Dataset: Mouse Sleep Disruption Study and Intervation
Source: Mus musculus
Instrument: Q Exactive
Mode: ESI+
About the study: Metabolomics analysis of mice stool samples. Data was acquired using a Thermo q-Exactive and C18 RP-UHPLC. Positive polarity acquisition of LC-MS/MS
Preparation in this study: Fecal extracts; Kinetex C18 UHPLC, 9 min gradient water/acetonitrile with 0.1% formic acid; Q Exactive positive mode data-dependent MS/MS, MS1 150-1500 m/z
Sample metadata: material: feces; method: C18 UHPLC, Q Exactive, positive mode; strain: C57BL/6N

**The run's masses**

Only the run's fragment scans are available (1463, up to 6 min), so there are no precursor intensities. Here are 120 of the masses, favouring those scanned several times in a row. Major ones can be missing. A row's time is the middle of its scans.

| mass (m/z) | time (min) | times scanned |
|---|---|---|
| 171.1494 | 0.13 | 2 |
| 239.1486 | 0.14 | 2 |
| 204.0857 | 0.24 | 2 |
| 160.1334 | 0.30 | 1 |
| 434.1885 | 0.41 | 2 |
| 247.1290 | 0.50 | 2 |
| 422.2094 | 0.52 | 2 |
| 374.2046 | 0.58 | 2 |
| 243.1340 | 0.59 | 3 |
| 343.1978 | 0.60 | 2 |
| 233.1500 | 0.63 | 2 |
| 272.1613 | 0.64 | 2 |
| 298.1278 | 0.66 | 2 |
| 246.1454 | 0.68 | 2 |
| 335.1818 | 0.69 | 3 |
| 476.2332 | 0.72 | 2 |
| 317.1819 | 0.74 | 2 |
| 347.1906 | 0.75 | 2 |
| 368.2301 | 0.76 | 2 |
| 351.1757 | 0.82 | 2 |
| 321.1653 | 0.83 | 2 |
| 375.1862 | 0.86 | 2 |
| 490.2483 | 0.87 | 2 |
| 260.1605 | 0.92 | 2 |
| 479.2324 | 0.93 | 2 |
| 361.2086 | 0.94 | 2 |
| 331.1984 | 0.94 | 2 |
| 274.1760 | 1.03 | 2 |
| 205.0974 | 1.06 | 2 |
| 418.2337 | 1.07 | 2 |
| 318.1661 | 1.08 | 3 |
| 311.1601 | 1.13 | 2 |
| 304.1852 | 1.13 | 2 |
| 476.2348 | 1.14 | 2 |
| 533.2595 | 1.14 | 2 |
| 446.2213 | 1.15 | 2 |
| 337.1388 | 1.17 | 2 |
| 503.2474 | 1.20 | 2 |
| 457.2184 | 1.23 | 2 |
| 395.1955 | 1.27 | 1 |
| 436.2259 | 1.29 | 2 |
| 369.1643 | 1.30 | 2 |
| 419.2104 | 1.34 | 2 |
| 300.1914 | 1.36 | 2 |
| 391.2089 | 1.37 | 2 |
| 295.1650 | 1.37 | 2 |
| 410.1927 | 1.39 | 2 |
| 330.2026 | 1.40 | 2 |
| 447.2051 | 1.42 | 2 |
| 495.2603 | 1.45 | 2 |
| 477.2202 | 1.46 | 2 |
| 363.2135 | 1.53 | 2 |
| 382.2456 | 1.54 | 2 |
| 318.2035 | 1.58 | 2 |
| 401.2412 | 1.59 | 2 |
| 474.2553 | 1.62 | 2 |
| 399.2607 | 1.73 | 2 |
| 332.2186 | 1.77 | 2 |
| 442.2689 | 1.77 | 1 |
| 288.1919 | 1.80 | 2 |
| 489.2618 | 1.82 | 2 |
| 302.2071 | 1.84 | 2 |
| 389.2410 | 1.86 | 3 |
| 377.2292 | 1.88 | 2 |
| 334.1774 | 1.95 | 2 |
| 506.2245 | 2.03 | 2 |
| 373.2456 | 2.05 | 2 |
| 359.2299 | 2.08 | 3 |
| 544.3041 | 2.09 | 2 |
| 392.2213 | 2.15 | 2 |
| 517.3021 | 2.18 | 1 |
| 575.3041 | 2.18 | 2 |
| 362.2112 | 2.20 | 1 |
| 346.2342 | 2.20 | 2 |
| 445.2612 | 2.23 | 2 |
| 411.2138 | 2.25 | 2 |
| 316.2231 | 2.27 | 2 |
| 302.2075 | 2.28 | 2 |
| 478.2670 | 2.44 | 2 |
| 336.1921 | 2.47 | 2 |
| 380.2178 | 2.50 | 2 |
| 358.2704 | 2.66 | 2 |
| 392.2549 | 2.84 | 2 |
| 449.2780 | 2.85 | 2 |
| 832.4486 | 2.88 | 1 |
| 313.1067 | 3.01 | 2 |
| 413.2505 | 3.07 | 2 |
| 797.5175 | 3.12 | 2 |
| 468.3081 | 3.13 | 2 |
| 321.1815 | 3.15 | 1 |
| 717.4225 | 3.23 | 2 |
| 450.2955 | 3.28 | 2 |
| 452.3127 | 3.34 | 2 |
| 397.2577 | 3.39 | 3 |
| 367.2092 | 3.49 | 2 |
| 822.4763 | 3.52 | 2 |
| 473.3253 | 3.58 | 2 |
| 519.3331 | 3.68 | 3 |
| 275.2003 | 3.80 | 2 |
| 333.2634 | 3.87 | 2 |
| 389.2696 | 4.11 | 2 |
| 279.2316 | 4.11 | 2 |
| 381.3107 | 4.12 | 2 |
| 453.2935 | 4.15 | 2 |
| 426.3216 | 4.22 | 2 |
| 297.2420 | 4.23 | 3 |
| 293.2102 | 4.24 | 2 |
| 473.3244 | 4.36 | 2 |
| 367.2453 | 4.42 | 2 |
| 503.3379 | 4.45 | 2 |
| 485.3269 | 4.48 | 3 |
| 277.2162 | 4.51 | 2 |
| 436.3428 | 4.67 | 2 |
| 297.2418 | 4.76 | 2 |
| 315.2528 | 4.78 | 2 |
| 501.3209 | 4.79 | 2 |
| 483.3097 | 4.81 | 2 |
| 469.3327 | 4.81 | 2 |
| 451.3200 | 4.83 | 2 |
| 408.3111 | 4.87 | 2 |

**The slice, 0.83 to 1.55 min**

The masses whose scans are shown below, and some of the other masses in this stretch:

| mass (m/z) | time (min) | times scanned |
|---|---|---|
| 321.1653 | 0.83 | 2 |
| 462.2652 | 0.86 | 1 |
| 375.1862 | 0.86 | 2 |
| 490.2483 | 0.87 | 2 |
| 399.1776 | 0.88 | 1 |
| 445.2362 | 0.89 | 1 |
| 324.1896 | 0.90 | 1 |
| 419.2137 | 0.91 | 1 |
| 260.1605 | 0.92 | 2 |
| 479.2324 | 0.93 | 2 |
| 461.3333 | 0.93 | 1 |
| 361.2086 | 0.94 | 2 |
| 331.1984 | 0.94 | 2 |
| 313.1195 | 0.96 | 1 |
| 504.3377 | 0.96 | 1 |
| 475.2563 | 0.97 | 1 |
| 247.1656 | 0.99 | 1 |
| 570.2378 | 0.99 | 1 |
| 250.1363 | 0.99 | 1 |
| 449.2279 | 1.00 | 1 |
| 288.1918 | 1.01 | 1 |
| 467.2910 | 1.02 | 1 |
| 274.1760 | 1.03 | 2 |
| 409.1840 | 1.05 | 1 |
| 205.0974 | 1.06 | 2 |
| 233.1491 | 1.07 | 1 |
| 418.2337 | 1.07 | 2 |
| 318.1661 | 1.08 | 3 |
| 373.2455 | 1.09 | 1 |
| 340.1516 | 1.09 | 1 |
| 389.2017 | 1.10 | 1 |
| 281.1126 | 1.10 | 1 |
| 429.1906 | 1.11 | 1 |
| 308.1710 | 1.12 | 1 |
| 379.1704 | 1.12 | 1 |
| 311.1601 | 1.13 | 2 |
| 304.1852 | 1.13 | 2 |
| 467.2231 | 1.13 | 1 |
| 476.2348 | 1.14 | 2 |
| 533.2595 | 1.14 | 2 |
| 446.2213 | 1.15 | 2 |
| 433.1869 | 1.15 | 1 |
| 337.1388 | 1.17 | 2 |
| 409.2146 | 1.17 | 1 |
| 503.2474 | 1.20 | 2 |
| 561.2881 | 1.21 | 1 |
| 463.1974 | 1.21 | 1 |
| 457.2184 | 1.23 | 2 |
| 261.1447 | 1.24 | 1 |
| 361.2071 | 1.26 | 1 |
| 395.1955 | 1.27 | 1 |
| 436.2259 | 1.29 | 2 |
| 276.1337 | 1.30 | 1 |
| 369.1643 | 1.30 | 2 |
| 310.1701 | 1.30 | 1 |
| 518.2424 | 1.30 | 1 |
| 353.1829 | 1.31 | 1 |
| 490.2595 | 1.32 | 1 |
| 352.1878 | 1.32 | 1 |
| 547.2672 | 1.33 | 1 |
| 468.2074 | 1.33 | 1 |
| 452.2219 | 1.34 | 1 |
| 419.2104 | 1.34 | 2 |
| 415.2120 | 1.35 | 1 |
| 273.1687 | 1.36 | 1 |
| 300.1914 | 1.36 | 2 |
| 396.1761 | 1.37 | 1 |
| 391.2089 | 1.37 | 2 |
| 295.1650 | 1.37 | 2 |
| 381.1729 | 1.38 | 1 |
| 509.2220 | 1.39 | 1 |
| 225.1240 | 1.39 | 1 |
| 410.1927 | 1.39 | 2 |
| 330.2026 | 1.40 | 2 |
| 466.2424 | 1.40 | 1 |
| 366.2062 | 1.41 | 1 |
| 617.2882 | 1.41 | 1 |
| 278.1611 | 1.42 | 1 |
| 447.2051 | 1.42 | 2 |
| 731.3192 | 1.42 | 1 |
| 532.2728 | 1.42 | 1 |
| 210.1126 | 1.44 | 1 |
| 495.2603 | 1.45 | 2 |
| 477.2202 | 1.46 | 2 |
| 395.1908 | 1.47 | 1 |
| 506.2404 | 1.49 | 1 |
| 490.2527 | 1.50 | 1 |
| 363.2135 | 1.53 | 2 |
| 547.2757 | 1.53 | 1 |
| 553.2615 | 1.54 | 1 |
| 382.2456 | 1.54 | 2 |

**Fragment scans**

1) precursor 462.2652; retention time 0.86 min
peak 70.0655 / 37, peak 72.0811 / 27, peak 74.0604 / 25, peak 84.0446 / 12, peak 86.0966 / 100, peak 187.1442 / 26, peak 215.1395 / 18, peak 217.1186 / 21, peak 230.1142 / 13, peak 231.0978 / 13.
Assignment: Low-mass fragments fit 86.0966 C5H12N+, 84.0446 C4H6NO+, 74.0604 C3H8NO+, 72.0811 C4H10N+, 70.0655 C4H8N+. Often a marker: 86.0966 (leucine or isoleucine immonium), 70.0655 (proline immonium); isomers are possible.

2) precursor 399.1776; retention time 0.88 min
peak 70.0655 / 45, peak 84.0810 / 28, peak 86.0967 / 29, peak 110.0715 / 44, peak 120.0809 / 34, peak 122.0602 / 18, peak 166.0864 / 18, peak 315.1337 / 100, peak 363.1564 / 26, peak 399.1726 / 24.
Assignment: Neutral losses: 2 H2O to 363.1564. Low-mass fragments fit 86.0967 C5H12N+, 84.0810 C5H10N+, 70.0655 C4H8N+. Often a marker: 86.0967 (leucine or isoleucine immonium), 84.0810 (lysine or pipecolate immonium), 70.0655 (proline immonium); isomers are possible.

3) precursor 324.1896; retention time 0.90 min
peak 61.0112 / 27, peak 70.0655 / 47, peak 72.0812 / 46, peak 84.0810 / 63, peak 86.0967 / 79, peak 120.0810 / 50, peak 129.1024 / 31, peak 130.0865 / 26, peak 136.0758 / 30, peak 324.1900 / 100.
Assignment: Tentative composition C14H27N3NaO4+. Confidence 0.57.
Assigned peaks: 324.1900 C14H27N3NaO4+ (precursor); 136.0758 C8H10NO+; 130.0865 C6H12NO2+ (loss of C8H15N2NaO2); 86.0967 C5H12N+; 84.0810 C5H10N+; 72.0812 C4H10N+; 70.0655 C4H8N+

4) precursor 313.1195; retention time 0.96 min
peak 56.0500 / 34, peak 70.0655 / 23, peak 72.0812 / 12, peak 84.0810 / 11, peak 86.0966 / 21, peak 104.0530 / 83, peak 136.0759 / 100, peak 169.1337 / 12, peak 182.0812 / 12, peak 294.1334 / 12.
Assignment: Ion C14H21N2O4S+, likely [M+H]+ of C14H20N2O4S; structure open. Confidence 0.88.
Ranked candidates for C14H20N2O4S [M+H]+: 0.49 Methionyl-tyrosine, CSCCC(N)C(=O)NC(Cc1ccc(O)cc1)C(=O)O; 0.04 Tyr-Met, CSCCC(NC(=O)C(N)Cc1ccc(O)cc1)C(=O)O; 0.47 something else
Assigned peaks: 182.0812 C9H12NO3+ (loss of C5H9NOS); 169.1337 C9H17N2O+ (loss of C5H4O3S); 136.0759 C8H10NO+ (loss of C6H11NO3S); 104.0530 C4H10NS+; 86.0966 C5H12N+; 84.0810 C5H10N+; 72.0812 C4H10N+; 70.0655 C4H8N+; 56.0500 C3H6N+

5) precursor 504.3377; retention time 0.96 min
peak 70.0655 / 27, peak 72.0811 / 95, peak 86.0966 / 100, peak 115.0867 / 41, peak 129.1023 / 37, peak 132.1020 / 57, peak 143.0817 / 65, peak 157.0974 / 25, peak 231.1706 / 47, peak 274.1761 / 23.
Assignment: Tentative composition C22H50NO11+. This scan alone may not settle the call.

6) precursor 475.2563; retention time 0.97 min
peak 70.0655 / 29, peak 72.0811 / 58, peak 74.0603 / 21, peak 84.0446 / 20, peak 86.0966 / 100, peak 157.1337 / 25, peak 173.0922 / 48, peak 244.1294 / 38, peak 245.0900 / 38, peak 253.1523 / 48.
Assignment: Low-mass fragments fit 173.0922 C7H13N2O3+, 86.0966 C5H12N+, 84.0446 C4H6NO+, 74.0603 C3H8NO+, 72.0811 C4H10N+, 70.0655 C4H8N+. Often a marker: 86.0966 (leucine or isoleucine immonium), 84.0446 (glutamate or glutamine fragment), 70.0655 (proline immonium); isomers are possible.

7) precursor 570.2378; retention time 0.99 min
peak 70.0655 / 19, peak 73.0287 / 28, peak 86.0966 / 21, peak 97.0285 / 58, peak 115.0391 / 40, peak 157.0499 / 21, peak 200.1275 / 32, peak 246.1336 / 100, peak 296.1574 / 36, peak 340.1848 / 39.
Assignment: Ion C23H40NO15+, likely [M+H]+ of C23H39NO15; structure open. Confidence 0.80.
Assigned peaks: 246.1336 C11H20NO5+; 200.1275 C10H18NO3+; 157.0499 C7H9O4+; 115.0391 C5H7O3+; 97.0285 C5H5O2+; 86.0966 C5H12N+; 73.0287 C3H5O2+; 70.0655 C4H8N+

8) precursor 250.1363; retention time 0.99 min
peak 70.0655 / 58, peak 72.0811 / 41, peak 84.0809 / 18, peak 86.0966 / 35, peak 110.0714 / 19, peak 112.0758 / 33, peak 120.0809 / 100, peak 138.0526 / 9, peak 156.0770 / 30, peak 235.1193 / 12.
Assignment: Low-mass fragments fit 86.0966 C5H12N+, 84.0809 C5H10N+, 72.0811 C4H10N+, 70.0655 C4H8N+. Often a marker: 86.0966 (leucine or isoleucine immonium), 84.0809 (lysine or pipecolate immonium), 70.0655 (proline immonium); isomers are possible.

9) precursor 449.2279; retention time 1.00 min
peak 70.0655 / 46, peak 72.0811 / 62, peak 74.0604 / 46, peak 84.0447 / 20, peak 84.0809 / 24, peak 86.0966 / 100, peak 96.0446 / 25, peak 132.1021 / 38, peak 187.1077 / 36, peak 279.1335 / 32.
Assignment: Low-mass fragments fit 132.1021 C6H14NO2+, 96.0446 C5H6NO+, 86.0966 C5H12N+, 84.0809 C5H10N+, 84.0447 C4H6NO+, 74.0604 C3H8NO+, 72.0811 C4H10N+, 70.0655 C4H8N+. Often a marker: 86.0966 (leucine or isoleucine immonium), 84.0809 (lysine or pipecolate immonium), 84.0447 (glutamate or glutamine fragment); isomers are possible. Tentative formulas, best first: C23H33N2O7+, score 0.40.

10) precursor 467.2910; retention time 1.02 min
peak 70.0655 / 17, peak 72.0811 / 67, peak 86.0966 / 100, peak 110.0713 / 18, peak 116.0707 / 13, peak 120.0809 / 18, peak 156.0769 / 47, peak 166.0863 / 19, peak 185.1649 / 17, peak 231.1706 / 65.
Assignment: Low-mass fragments fit 116.0707 C5H10NO2+, 110.0713 C5H8N3+, 86.0966 C5H12N+, 72.0811 C4H10N+, 70.0655 C4H8N+. Often a marker: 110.0713 (histidine immonium), 86.0966 (leucine or isoleucine immonium), 70.0655 (proline immonium); isomers are possible.

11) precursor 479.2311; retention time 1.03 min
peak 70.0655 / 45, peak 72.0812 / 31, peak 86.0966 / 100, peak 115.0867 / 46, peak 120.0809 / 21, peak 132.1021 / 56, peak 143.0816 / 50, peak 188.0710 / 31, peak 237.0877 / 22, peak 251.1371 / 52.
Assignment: Low-mass fragments fit 143.0816 C6H11N2O2+, 132.1021 C6H14NO2+, 115.0867 C5H11N2O+, 86.0966 C5H12N+, 72.0812 C4H10N+, 70.0655 C4H8N+. Often a marker: 86.0966 (leucine or isoleucine immonium), 70.0655 (proline immonium); isomers are possible.

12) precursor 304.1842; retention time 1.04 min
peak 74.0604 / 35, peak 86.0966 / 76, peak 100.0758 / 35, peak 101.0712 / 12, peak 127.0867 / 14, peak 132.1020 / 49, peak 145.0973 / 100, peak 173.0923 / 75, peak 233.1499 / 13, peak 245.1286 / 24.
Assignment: Low-mass fragments fit 101.0712 C4H9N2O+, 86.0966 C5H12N+, 74.0604 C3H8NO+. Often a marker: 86.0966 (leucine or isoleucine immonium); isomers are possible.

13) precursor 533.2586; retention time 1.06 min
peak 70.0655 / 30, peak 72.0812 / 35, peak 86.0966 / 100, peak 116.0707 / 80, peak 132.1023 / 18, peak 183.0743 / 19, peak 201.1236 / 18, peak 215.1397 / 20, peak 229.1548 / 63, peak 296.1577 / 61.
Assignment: Low-mass fragments fit 132.1023 C6H14NO2+, 116.0707 C5H10NO2+, 86.0966 C5H12N+, 72.0812 C4H10N+, 70.0655 C4H8N+. Often a marker: 86.0966 (leucine or isoleucine immonium), 70.0655 (proline immonium); isomers are possible.

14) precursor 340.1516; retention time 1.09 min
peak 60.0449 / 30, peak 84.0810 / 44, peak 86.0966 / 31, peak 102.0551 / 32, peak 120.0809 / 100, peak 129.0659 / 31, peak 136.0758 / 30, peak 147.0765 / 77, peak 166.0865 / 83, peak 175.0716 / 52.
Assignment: Tentatively Ser-Ser-Phe, NC(CO)C(=O)NC(CO)C(=O)NC(Cc1ccccc1)C(=O)O or a related isomer (C15H21N3O6, [M+H]+). Confidence 0.60.
Assigned peaks: 175.0716 C6H11N2O4+ (loss of C9H11NO2); 166.0865 C9H12NO2+ (loss of C6H10N2O4); 147.0765 C5H11N2O3+ (loss of C10H11NO3); 136.0758 C8H10NO+; 129.0659 C5H9N2O2+; 102.0551 C4H8NO2+; 86.0966 C5H12N+; 84.0810 C5H10N+; 60.0449 C2H6NO+

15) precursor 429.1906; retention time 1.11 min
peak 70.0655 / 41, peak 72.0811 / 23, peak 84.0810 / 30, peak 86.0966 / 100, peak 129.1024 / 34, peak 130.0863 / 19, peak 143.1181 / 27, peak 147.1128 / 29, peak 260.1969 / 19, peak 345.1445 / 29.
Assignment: Low-mass fragments fit 147.1128 C6H15N2O2+, 86.0966 C5H12N+, 84.0810 C5H10N+, 72.0811 C4H10N+, 70.0655 C4H8N+. Often a marker: 86.0966 (leucine or isoleucine immonium), 84.0810 (lysine or pipecolate immonium), 70.0655 (proline immonium); isomers are possible.

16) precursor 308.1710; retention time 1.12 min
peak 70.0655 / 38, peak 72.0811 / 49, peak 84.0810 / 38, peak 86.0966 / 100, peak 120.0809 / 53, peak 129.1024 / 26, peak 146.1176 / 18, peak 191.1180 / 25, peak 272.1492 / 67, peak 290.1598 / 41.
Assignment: Tentative composition C13H26NO7+. Confidence 0.52.
Assigned peaks: 290.1598 C13H24NO6+ (loss of H2O); 272.1492 C13H22NO5+ (loss of 2 H2O); 146.1176 C7H16NO2+ (loss of C6H10O5); 86.0966 C5H12N+; 84.0810 C5H10N+; 72.0811 C4H10N+; 70.0655 C4H8N+

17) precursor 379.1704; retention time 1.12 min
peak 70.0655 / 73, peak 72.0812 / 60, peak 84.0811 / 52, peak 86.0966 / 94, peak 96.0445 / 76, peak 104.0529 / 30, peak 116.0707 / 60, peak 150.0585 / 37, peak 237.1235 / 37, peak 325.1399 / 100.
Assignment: Neutral losses: 3 H2O to 325.1399. Low-mass fragments fit 116.0707 C5H10NO2+, 86.0966 C5H12N+, 84.0811 C5H10N+, 72.0812 C4H10N+, 70.0655 C4H8N+. Often a marker: 86.0966 (leucine or isoleucine immonium), 84.0811 (lysine or pipecolate immonium), 70.0655 (proline immonium); isomers are possible. Tentative formulas, best first: C15H27N2O9+, score 0.30.

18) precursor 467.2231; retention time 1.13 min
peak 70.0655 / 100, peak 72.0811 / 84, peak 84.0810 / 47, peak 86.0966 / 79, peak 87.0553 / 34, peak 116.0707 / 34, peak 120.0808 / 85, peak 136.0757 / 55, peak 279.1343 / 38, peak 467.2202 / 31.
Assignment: Low-mass fragments fit 116.0707 C5H10NO2+, 87.0553 C3H7N2O+, 86.0966 C5H12N+, 84.0810 C5H10N+, 72.0811 C4H10N+, 70.0655 C4H8N+. Often a marker: 86.0966 (leucine or isoleucine immonium), 84.0810 (lysine or pipecolate immonium), 70.0655 (proline immonium); isomers are possible.

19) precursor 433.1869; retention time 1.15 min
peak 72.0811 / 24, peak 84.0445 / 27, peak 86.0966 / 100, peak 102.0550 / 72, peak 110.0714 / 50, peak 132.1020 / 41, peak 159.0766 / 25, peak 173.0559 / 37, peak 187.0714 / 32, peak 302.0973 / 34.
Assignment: Low-mass fragments fit 173.0559 C6H9N2O4+, 159.0766 C6H11N2O3+, 110.0714 C5H8N3+, 102.0550 C4H8NO2+, 86.0966 C5H12N+, 84.0445 C4H6NO+, 72.0811 C4H10N+. Often a marker: 110.0714 (histidine immonium), 86.0966 (leucine or isoleucine immonium), 84.0445 (glutamate or glutamine fragment); isomers are possible. Tentative formulas, best first: C24H25N4O4+, score 0.39.

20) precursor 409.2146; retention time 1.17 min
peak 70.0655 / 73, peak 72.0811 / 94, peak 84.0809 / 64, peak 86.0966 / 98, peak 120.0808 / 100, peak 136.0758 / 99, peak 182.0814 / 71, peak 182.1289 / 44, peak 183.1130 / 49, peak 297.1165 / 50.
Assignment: Low-mass fragments fit 86.0966 C5H12N+, 84.0809 C5H10N+, 72.0811 C4H10N+, 70.0655 C4H8N+. Often a marker: 86.0966 (leucine or isoleucine immonium), 84.0809 (lysine or pipecolate immonium), 70.0655 (proline immonium); isomers are possible. Tentative formulas, best first: C21H33N2O4S+, score 0.16.

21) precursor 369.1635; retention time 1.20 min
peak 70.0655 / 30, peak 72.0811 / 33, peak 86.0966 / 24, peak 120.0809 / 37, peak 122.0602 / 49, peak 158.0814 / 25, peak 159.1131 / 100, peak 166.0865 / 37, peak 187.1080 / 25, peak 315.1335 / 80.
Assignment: Neutral losses: 3 H2O to 315.1335. Low-mass fragments fit 159.1131 C7H15N2O2+, 158.0814 C7H12NO3+, 86.0966 C5H12N+, 72.0811 C4H10N+, 70.0655 C4H8N+. Often a marker: 86.0966 (leucine or isoleucine immonium), 70.0655 (proline immonium); isomers are possible. Tentative formulas, best first: C15H26N2NaO7+, score 0.10.

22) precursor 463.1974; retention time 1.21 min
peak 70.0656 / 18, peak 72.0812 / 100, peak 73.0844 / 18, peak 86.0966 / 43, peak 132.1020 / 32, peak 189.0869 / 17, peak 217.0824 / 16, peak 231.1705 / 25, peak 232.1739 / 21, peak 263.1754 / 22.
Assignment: Low-mass fragments fit 86.0966 C5H12N+, 72.0812 C4H10N+, 70.0656 C4H8N+. Often a marker: 86.0966 (leucine or isoleucine immonium), 70.0656 (proline immonium); isomers are possible. Tentative formulas, best first: C25H27N4O5+, score 0.19.

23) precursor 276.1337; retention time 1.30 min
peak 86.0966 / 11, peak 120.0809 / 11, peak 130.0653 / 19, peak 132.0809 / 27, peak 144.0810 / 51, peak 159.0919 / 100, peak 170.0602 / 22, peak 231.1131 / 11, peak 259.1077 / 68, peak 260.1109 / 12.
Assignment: Tentatively tryptophylalanine, CC(NC(=O)C(N)Cc1c[nH]c2ccccc12)C(=O)O or a related isomer (C14H17N3O3, [M+H]+). Confidence 0.65. Likely class: Carboxylic acids and derivatives.
Assigned peaks: 259.1077 C14H15N2O3+ (loss of NH3); 231.1131 C13H15N2O2+ (loss of CH3NO); 170.0602 C11H8NO+ (loss of C3H10N2O2); 159.0919 C10H11N2+ (loss of C4H7NO3); 144.0810 C10H10N+ (loss of C4H8N2O3); 132.0809 C9H10N+ (loss of C5H8N2O3); 130.0653 C9H8N+ (loss of C5H10N2O3); 86.0966 C5H12N+ (loss of C9H6N2O3)

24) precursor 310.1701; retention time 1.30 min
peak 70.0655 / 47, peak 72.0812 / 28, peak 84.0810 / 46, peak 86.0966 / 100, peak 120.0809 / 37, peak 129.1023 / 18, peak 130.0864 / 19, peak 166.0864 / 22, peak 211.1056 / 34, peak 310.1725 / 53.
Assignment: Low-mass fragments fit 86.0966 C5H12N+, 84.0810 C5H10N+, 72.0812 C4H10N+, 70.0655 C4H8N+. Often a marker: 84.0810 (lysine or pipecolate immonium), 70.0655 (proline immonium); isomers are possible.

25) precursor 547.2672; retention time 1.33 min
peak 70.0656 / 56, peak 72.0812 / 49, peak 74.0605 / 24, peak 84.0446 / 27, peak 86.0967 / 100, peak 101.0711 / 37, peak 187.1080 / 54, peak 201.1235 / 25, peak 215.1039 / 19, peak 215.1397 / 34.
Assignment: Low-mass fragments fit 101.0711 C4H9N2O+, 86.0967 C5H12N+, 84.0446 C4H6NO+, 74.0605 C3H8NO+, 72.0812 C4H10N+, 70.0656 C4H8N+. Often a marker: 86.0967 (leucine or isoleucine immonium), 84.0446 (glutamate or glutamine fragment), 70.0656 (proline immonium); isomers are possible.

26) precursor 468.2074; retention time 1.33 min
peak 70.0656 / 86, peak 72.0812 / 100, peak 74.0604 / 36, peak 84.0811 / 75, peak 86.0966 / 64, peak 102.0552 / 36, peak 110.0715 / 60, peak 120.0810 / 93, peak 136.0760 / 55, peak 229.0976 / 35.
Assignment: Tentative composition C20H30N5O8+. Confidence 0.52.
Assigned peaks: 229.0976 C13H13N2O2+; 136.0760 C8H10NO+; 110.0715 C5H8N3+; 102.0552 C4H8NO2+; 86.0966 C5H12N+; 84.0811 C5H10N+; 74.0604 C3H8NO+; 72.0812 C4H10N+; 70.0656 C4H8N+

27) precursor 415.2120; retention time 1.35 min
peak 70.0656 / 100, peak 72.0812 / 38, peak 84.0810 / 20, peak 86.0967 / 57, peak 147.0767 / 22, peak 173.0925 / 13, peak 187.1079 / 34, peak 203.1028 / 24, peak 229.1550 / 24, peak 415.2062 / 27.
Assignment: Low-mass fragments fit 147.0767 C5H11N2O3+, 86.0967 C5H12N+, 84.0810 C5H10N+, 72.0812 C4H10N+, 70.0656 C4H8N+. Often a marker: 86.0967 (leucine or isoleucine immonium), 84.0810 (lysine or pipecolate immonium), 70.0656 (proline immonium); isomers are possible.

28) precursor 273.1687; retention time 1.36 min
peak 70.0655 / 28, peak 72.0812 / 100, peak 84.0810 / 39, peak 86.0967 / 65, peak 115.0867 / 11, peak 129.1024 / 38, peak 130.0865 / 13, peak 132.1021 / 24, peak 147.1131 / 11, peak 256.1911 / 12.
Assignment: Low-mass fragments fit 115.0867 C5H11N2O+, 86.0967 C5H12N+, 84.0810 C5H10N+, 72.0812 C4H10N+, 70.0655 C4H8N+. Often a marker: 86.0967 (leucine or isoleucine immonium), 84.0810 (lysine or pipecolate immonium), 70.0655 (proline immonium); isomers are possible.

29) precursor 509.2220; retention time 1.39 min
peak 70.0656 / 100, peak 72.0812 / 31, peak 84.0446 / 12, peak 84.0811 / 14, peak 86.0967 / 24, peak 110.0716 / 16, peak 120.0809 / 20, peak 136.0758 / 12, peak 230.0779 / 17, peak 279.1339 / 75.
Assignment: Ion C21H34N4NaO9+, likely [M+Na]+ of C21H34N4O9; structure open. This ion alone may not settle the call. Confidence 0.82.
Assigned peaks: 279.1339 C14H19N2O4+; 136.0758 C8H10NO+; 110.0716 C5H8N3+; 86.0967 C5H12N+; 84.0811 C5H10N+; 84.0446 C4H6NO+; 72.0812 C4H10N+; 70.0656 C4H8N+

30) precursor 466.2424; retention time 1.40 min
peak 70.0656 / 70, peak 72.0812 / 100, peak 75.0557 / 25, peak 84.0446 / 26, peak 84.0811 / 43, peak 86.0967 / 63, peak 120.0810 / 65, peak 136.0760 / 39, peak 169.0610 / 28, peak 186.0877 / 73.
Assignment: Low-mass fragments fit 169.0610 C7H9N2O3+, 136.0760 C8H10NO+, 86.0967 C5H12N+, 84.0811 C5H10N+, 84.0446 C4H6NO+, 75.0557 C2H7N2O+, 72.0812 C4H10N+, 70.0656 C4H8N+. Often a marker: 136.0760 (tyrosine immonium), 86.0967 (leucine or isoleucine immonium), 84.0811 (lysine or pipecolate immonium); isomers are possible.

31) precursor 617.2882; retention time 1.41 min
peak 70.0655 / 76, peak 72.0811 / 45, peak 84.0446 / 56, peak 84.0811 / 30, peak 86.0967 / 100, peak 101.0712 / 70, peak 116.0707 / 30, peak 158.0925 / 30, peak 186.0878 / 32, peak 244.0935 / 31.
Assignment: Low-mass fragments fit 158.0925 C6H12N3O2+, 116.0707 C5H10NO2+, 101.0712 C4H9N2O+, 86.0967 C5H12N+, 84.0811 C5H10N+, 84.0446 C4H6NO+, 72.0811 C4H10N+, 70.0655 C4H8N+. Often a marker: 86.0967 (leucine or isoleucine immonium), 84.0811 (lysine or pipecolate immonium), 84.0446 (glutamate or glutamine fragment); isomers are possible. Tentative formulas, best first: C23H45N4O15+, score 0.25.

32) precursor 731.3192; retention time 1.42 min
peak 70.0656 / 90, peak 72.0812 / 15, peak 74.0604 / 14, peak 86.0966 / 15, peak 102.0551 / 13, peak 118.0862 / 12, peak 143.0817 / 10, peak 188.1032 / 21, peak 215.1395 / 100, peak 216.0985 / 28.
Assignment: Ion C29H47N8O14+, likely [M+H]+ of C29H46N8O14; structure open. Confidence 0.77.
Assigned peaks: 215.1395 C10H19N2O3+; 188.1032 C7H14N3O3+; 143.0817 C6H11N2O2+; 118.0862 C5H12NO2+; 102.0551 C4H8NO2+; 86.0966 C5H12N+; 74.0604 C3H8NO+; 72.0812 C4H10N+; 70.0656 C4H8N+

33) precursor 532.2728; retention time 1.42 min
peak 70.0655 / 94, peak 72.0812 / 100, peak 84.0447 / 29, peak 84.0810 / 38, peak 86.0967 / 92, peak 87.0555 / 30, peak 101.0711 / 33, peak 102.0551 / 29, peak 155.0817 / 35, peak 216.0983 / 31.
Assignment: Tentative composition C24H39N5NaO7+. This ion alone may not settle the call. Confidence 0.69.
Assigned peaks: 216.0983 C8H14N3O4+; 155.0817 C7H11N2O2+; 102.0551 C4H8NO2+; 101.0711 C4H9N2O+; 87.0555 C3H7N2O+; 86.0967 C5H12N+; 84.0810 C5H10N+; 84.0447 C4H6NO+; 72.0812 C4H10N+; 70.0655 C4H8N+

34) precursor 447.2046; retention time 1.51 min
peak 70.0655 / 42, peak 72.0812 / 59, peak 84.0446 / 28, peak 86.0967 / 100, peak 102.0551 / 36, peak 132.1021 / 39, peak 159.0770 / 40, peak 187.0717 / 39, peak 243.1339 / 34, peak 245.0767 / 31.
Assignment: Low-mass fragments fit 132.1021 C6H14NO2+, 102.0551 C4H8NO2+, 86.0967 C5H12N+, 84.0446 C4H6NO+, 72.0812 C4H10N+, 70.0655 C4H8N+. Often a marker: 86.0967 (leucine or isoleucine immonium), 84.0446 (glutamate or glutamine fragment), 70.0655 (proline immonium); isomers are possible.

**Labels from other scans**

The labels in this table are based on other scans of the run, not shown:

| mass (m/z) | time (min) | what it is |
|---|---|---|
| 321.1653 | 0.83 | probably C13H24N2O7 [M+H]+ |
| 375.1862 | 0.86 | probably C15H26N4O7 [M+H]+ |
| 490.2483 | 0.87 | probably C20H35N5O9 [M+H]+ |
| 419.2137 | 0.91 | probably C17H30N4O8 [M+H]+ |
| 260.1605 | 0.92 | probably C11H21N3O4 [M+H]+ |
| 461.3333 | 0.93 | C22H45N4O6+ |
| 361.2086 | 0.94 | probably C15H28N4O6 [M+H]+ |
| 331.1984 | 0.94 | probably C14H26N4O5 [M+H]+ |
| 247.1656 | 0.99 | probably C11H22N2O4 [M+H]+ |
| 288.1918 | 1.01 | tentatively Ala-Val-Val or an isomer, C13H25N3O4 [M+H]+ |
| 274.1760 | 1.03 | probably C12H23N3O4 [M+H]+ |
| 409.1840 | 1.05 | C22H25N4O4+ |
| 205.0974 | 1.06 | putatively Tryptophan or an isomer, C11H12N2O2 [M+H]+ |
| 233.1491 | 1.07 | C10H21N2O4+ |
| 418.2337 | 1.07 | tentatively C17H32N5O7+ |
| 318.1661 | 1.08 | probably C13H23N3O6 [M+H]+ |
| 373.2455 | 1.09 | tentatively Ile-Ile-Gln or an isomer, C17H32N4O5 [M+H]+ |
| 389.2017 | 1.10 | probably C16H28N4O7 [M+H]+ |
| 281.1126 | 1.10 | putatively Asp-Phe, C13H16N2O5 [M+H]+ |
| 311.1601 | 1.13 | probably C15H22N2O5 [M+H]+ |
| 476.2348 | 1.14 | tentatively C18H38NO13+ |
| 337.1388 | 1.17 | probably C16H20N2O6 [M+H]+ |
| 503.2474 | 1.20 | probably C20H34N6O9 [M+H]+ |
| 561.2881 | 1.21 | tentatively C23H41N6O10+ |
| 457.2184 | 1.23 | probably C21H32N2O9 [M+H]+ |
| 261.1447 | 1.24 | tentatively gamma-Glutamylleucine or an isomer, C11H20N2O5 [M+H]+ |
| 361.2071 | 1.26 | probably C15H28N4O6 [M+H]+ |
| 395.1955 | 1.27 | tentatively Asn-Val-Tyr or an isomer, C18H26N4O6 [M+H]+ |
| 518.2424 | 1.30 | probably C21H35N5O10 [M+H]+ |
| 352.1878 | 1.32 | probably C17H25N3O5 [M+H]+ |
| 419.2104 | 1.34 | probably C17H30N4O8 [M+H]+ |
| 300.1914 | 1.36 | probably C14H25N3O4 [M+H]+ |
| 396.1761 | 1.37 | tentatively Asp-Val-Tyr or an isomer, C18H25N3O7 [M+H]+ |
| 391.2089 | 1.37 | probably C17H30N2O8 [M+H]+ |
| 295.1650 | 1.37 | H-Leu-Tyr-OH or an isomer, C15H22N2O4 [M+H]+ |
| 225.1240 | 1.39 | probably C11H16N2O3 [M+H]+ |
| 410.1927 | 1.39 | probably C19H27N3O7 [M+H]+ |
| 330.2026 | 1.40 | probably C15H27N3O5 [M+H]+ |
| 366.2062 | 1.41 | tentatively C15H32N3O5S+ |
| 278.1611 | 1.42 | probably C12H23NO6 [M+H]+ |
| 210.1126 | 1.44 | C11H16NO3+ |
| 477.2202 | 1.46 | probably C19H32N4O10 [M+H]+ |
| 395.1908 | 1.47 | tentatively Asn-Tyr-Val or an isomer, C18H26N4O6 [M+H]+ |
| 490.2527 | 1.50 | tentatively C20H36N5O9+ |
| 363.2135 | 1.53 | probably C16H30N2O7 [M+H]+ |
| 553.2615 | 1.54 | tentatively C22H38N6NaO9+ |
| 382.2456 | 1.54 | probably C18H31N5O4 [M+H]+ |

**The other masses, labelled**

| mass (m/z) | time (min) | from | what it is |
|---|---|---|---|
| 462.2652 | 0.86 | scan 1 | unknown |
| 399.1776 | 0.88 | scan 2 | unknown |
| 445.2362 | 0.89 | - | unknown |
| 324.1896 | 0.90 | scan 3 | tentatively C14H27N3NaO4+ |
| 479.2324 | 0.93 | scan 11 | unknown |
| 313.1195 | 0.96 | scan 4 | probably C14H20N2O4S [M+H]+ |
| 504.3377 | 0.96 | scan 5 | tentatively C22H50NO11+ |
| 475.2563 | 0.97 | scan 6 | unknown |
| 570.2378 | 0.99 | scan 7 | probably C23H39NO15 [M+H]+ |
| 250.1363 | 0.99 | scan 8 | unknown |
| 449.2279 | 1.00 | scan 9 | unknown |
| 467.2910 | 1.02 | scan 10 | unknown |
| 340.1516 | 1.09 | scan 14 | tentatively Ser-Ser-Phe or an isomer, C15H21N3O6 [M+H]+ |
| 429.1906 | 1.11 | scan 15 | unknown |
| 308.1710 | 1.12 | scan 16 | tentatively C13H26NO7+ |
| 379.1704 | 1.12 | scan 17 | unknown |
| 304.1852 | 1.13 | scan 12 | unknown |
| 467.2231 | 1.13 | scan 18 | unknown |
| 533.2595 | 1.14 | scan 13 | unknown |
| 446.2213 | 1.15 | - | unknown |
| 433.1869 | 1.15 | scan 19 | unknown |
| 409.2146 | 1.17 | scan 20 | unknown |
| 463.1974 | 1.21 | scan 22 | unknown |
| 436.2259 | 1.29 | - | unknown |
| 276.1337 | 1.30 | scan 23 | tentatively tryptophylalanine or an isomer, C14H17N3O3 [M+H]+ |
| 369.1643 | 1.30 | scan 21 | unknown |
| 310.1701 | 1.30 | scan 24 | unknown |
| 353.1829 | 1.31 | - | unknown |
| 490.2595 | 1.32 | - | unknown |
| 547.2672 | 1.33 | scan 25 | unknown |
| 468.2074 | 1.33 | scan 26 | tentatively C20H30N5O8+ |
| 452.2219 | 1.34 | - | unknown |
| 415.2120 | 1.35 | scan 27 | unknown |
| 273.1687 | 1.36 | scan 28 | unknown |
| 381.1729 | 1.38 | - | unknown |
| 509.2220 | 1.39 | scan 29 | probably C21H34N4O9 [M+Na]+ |
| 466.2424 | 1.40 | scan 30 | unknown |
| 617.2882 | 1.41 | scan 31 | unknown |
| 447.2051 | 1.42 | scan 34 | unknown |
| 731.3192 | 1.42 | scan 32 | probably C29H46N8O14 [M+H]+ |
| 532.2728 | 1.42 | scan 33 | tentatively C24H39N5NaO7+ |
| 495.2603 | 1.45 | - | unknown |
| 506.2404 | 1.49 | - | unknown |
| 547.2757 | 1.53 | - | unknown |